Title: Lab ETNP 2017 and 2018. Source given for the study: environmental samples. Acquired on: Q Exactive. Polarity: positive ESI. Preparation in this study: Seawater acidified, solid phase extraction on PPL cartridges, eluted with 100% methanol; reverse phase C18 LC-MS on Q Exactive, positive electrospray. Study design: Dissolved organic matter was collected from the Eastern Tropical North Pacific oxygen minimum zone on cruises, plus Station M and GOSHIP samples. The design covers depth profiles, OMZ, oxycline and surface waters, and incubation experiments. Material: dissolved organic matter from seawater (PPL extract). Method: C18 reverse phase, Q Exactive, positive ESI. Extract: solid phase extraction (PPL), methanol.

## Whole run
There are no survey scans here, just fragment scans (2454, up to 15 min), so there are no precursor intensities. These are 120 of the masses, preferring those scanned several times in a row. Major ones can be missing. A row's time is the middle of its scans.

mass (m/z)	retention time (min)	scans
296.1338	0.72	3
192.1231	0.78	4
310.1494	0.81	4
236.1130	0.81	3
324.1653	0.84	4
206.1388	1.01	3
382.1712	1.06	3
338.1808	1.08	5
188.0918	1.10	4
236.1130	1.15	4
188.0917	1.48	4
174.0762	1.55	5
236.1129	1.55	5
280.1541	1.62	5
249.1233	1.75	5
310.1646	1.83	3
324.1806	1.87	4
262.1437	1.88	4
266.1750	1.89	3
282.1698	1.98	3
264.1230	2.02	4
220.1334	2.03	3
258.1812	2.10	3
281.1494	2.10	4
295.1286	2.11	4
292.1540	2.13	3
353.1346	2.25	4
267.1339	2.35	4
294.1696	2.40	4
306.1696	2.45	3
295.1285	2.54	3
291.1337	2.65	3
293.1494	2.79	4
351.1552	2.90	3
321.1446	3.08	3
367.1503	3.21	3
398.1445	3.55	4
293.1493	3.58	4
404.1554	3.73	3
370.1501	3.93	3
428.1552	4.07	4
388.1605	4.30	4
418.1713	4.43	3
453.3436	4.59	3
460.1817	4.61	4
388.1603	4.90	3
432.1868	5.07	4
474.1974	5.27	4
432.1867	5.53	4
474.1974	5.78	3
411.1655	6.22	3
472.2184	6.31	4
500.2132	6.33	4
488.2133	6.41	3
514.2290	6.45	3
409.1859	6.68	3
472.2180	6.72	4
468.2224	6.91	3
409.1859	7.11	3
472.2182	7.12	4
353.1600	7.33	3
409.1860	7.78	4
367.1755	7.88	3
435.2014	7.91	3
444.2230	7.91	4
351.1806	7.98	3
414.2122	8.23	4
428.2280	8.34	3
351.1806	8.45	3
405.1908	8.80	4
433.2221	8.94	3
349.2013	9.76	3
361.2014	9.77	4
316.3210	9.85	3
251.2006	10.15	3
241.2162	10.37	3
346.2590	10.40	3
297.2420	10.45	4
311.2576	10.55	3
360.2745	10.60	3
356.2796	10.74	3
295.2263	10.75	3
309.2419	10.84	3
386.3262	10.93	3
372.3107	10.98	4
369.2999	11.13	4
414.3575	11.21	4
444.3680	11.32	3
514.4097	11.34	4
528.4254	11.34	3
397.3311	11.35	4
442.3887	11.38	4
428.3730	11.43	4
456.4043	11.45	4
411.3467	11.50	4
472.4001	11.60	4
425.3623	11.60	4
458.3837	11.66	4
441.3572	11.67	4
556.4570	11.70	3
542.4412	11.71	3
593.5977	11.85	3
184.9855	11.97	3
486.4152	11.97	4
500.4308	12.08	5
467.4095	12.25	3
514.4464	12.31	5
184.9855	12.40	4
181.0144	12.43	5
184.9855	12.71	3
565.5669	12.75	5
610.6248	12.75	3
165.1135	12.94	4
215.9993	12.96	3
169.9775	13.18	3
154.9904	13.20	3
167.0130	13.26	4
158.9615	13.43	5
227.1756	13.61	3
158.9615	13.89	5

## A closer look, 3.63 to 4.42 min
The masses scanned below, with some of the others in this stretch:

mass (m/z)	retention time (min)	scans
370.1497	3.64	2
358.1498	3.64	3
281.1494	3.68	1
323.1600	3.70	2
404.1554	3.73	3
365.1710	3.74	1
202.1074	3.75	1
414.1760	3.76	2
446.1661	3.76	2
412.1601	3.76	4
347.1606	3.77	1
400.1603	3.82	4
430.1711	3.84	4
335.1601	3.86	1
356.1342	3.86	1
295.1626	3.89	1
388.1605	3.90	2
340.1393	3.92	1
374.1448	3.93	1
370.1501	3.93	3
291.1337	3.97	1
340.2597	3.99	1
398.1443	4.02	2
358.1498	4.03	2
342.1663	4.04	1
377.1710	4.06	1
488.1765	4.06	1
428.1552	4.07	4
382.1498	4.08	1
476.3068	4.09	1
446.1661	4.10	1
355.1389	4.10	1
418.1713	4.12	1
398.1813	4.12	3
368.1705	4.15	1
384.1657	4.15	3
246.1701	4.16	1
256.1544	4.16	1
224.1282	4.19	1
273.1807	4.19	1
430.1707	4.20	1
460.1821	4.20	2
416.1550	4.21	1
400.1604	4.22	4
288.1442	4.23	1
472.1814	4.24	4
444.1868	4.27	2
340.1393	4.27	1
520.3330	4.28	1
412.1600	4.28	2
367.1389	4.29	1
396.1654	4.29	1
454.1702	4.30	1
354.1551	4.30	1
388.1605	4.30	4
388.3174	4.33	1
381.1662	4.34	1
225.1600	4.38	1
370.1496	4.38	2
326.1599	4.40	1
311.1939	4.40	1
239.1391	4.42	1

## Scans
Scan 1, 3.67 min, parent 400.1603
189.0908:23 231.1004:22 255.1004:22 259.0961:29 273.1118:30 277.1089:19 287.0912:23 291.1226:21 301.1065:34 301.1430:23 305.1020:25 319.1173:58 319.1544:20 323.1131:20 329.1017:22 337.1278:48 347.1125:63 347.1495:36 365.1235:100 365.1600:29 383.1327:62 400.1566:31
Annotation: Ion C18H26NO9+, likely [M+NH4]+ of C18H22O9; structure open.

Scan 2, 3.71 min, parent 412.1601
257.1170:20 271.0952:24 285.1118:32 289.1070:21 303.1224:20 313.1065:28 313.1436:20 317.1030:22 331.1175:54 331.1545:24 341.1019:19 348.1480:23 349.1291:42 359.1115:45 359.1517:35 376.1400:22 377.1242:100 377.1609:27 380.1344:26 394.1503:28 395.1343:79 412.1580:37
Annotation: The ion is C19H26NO9+.

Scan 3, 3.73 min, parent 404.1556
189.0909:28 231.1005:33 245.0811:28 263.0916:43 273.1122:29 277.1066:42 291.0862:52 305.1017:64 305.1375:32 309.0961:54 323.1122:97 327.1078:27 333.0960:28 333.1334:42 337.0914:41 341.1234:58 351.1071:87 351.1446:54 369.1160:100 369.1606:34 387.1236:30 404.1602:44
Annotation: Ion C17H26NO10+, likely [M+NH4]+ of C17H22O10; structure open.

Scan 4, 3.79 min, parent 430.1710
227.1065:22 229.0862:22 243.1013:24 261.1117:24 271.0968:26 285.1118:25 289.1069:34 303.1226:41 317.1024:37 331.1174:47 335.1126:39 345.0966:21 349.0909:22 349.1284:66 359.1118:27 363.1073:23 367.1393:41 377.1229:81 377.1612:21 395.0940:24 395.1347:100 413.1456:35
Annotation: Ion C19H28NO10+, likely [M+NH4]+ of C19H24O10; structure open.

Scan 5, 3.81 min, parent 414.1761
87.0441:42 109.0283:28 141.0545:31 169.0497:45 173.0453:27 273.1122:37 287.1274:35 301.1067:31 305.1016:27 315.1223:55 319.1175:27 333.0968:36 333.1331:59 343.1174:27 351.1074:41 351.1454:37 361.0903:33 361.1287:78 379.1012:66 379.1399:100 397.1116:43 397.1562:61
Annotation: Ion C19H28NO9+, likely [M+NH4]+ of C19H24O9; structure open.

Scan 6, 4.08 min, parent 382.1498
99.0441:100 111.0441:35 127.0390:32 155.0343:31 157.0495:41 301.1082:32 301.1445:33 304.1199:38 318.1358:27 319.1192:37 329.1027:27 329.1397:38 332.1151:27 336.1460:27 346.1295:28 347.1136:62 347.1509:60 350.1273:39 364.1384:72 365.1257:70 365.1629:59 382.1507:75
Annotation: The ion is C18H24NO8+.

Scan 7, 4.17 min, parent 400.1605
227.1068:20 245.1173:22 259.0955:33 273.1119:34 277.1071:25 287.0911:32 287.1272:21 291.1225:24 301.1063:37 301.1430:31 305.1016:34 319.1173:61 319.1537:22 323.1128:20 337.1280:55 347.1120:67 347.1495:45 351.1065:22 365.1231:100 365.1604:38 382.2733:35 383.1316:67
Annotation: Ion C18H26NO9+, likely [M+NH4]+ of C18H22O9; structure open.

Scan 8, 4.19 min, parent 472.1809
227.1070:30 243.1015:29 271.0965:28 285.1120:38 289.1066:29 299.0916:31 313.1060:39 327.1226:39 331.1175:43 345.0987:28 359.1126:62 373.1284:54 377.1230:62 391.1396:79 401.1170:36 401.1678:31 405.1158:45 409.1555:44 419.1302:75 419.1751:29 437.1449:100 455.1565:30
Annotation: The ion is C21H30NO11+.

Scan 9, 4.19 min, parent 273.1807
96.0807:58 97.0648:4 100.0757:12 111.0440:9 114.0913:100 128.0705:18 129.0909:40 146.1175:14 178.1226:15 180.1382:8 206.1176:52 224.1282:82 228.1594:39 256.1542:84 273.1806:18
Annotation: Ion C13H25N2O4+, likely [M+H]+ of C13H24N2O4; structure open. Likely class: Fatty Acyls.
Structure candidates for C13H24N2O4 [M+H]+, most likely first: 0.19 COC(=O)CCCCCNC(=O)CCCCC(N)=O (in silico); 0.81 something else

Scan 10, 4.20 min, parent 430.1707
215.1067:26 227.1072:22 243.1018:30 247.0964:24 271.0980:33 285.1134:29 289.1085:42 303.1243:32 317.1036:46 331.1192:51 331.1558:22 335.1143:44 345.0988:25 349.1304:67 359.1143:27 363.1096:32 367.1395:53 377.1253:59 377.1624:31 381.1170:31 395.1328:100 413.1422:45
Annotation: The ion is C19H28NO10+.

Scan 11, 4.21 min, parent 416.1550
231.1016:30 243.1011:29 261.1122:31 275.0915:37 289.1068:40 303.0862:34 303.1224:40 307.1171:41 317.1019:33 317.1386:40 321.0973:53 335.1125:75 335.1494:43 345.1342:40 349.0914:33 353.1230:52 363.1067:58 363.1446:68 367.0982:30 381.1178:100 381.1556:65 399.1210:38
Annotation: Ion C18H26NO10+, likely [M+NH4]+ of C18H22O10; structure open.

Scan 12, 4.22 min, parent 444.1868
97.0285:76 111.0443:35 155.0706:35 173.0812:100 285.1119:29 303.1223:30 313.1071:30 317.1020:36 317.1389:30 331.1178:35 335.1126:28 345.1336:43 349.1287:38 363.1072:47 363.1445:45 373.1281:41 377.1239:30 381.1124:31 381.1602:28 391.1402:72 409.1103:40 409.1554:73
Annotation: The ion is C20H30NO10+.

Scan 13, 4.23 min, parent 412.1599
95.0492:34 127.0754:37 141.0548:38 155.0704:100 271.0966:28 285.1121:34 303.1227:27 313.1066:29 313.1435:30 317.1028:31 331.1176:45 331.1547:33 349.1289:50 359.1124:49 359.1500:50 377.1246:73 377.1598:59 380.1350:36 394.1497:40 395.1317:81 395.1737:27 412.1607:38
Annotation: The ion is C19H26NO9+.

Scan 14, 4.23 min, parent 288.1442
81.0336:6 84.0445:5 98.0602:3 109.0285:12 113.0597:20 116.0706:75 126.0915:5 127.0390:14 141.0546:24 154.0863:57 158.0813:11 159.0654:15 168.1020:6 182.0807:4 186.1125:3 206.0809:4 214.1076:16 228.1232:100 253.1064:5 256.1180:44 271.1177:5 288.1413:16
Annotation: The ion is C13H22NO6+. Likely class: Carboxylic acids and derivatives.

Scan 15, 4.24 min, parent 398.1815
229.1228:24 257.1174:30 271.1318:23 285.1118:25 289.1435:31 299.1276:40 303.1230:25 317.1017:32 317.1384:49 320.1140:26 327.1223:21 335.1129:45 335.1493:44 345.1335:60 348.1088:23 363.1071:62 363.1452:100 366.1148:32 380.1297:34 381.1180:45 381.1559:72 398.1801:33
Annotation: The ion is C19H28NO8+.

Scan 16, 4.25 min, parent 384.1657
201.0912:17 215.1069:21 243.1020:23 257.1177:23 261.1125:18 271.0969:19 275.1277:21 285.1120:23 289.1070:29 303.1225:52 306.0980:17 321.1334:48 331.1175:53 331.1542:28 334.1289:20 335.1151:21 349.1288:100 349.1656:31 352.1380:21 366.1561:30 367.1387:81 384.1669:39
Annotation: The ion is C18H26NO8+.

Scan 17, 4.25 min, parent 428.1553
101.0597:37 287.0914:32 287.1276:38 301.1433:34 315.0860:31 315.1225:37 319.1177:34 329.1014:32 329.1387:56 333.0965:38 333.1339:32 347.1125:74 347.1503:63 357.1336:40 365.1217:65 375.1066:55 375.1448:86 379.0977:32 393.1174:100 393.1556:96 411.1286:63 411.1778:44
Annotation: Ion C19H26NO10+, likely [M+NH4]+ of C19H22O10; structure open.

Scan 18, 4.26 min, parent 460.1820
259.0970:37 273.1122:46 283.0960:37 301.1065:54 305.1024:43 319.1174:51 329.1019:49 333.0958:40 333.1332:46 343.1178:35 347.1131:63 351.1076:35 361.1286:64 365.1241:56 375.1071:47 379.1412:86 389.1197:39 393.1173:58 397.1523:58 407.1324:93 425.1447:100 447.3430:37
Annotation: Ion C20H30NO11+, likely [M+NH4]+ of C20H26O11; structure open.

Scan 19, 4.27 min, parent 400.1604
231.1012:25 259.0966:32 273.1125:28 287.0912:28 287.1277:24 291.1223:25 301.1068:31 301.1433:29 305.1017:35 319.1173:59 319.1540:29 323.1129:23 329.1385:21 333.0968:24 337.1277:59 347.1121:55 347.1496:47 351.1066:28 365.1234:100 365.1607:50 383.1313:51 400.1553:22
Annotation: Ion C18H26NO9+, likely [M+NH4]+ of C18H22O9; structure open.

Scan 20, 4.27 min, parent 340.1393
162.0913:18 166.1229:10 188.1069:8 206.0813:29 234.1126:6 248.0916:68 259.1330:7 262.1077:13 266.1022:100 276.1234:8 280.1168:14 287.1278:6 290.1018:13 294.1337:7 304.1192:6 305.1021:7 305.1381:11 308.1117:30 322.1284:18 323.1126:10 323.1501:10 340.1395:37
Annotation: The ion is C16H22NO7+.

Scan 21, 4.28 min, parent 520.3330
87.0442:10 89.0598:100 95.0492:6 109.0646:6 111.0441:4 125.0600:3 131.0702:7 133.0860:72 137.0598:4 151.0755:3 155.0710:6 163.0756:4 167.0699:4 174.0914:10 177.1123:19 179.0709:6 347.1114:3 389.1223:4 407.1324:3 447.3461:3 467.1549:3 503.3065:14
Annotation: Formula C22H46O12, ion [M+NH4]+. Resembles undecaethylene glycol (O(CCO)CCOCCOCCOCCOCCOCCOCCOCCOCCOCCO) but not peak for peak; possibly an isomer. Class: Organic oxygen compounds / Organooxygen compounds.

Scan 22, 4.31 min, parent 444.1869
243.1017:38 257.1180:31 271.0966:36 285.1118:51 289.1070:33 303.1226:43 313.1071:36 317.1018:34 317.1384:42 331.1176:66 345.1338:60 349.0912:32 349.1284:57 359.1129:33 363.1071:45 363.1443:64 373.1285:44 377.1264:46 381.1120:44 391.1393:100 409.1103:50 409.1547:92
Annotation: The ion is C20H30NO10+.

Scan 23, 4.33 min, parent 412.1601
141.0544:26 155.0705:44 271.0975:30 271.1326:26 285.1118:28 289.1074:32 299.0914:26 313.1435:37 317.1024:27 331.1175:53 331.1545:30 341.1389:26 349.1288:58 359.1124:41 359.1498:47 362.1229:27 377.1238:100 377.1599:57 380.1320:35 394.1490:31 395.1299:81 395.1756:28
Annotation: The ion is C19H26NO9+.

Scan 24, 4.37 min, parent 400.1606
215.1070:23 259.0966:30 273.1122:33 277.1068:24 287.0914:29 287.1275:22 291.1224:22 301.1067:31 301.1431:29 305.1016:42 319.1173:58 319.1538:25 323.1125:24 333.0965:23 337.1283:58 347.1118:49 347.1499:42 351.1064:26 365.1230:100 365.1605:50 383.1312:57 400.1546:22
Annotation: Ion C18H26NO9+, likely [M+NH4]+ of C18H22O9; structure open.

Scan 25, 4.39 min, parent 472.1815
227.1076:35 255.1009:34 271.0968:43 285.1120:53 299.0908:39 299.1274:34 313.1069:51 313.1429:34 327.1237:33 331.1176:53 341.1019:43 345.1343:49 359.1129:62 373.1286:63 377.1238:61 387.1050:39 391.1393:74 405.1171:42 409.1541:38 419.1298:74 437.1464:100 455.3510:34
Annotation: Ion C21H30NO11+, likely [M+NH4]+ of C21H26O11; structure open.

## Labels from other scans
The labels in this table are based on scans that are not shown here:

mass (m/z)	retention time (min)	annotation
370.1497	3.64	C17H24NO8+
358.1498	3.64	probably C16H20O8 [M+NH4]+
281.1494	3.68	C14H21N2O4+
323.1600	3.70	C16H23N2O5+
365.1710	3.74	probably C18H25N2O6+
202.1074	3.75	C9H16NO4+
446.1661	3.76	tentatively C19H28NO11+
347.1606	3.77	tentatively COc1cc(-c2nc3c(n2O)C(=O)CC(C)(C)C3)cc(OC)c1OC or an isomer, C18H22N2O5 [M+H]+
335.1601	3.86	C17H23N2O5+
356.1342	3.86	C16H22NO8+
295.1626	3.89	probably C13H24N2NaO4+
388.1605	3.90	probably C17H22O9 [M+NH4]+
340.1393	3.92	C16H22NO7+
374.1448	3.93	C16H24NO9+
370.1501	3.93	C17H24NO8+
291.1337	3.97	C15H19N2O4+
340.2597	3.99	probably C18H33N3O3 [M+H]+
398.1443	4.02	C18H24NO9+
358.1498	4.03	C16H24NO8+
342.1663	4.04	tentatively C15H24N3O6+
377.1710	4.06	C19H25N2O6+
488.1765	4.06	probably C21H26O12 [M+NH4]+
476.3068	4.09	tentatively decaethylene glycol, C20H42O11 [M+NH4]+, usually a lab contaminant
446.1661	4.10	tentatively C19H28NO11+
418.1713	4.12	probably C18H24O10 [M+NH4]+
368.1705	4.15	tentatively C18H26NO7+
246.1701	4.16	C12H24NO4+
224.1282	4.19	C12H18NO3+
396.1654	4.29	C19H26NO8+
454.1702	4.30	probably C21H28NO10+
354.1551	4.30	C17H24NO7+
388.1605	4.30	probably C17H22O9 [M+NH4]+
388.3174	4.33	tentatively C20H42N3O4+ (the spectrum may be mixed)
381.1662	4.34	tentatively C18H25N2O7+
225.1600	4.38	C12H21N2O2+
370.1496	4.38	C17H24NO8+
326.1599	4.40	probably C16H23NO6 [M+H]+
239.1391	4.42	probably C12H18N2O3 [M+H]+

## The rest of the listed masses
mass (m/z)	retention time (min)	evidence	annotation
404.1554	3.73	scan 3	probably C17H22O10 [M+NH4]+
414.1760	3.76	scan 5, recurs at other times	probably C19H24O9 [M+NH4]+ (perhaps background, or a peak's tail)
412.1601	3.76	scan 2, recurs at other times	C19H26NO9+ (perhaps background, or a peak's tail)
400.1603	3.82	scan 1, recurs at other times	probably C18H22O9 [M+NH4]+ (perhaps background, or a peak's tail)
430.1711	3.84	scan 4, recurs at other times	probably C19H24O10 [M+NH4]+ (perhaps background, or a peak's tail)
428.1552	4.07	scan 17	probably C19H22O10 [M+NH4]+
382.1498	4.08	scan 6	C18H24NO8+
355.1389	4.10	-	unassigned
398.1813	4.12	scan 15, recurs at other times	C19H28NO8+ (perhaps background, or a peak's tail)
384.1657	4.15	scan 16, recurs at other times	C18H26NO8+ (perhaps background, or a peak's tail)
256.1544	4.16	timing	probably [M+H-NH3]+ of the molecule that gives 273.1807 (C13H24N2O4)
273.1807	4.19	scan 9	probably C13H24N2O4 [M+H]+
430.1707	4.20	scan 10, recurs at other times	C19H28NO10+ (perhaps background, or a peak's tail)
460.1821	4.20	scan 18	probably C20H26O11 [M+NH4]+
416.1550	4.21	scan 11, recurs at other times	probably C18H22O10 [M+NH4]+ (perhaps background, or a peak's tail)
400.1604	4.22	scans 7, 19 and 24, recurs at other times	probably C18H22O9 [M+NH4]+ (perhaps background, or a peak's tail)
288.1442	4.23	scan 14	C13H22NO6+
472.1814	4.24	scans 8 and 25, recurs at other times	probably C21H26O11 [M+NH4]+ (perhaps background, or a peak's tail)
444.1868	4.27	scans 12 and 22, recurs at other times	C20H30NO10+ (perhaps background, or a peak's tail)
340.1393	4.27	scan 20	C16H22NO7+
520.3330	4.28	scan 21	tentatively undecaethylene glycol or an isomer, C22H46O12 [M+NH4]+, usually a lab contaminant
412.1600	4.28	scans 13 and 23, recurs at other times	C19H26NO9+ (perhaps background, or a peak's tail)
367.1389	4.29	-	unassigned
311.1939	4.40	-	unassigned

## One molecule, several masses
- At 4.19 min, 2 masses probably come from one molecule, C13H24N2O4: 273.1807 [M+H]+ and 256.1544 [M+H-NH3]+.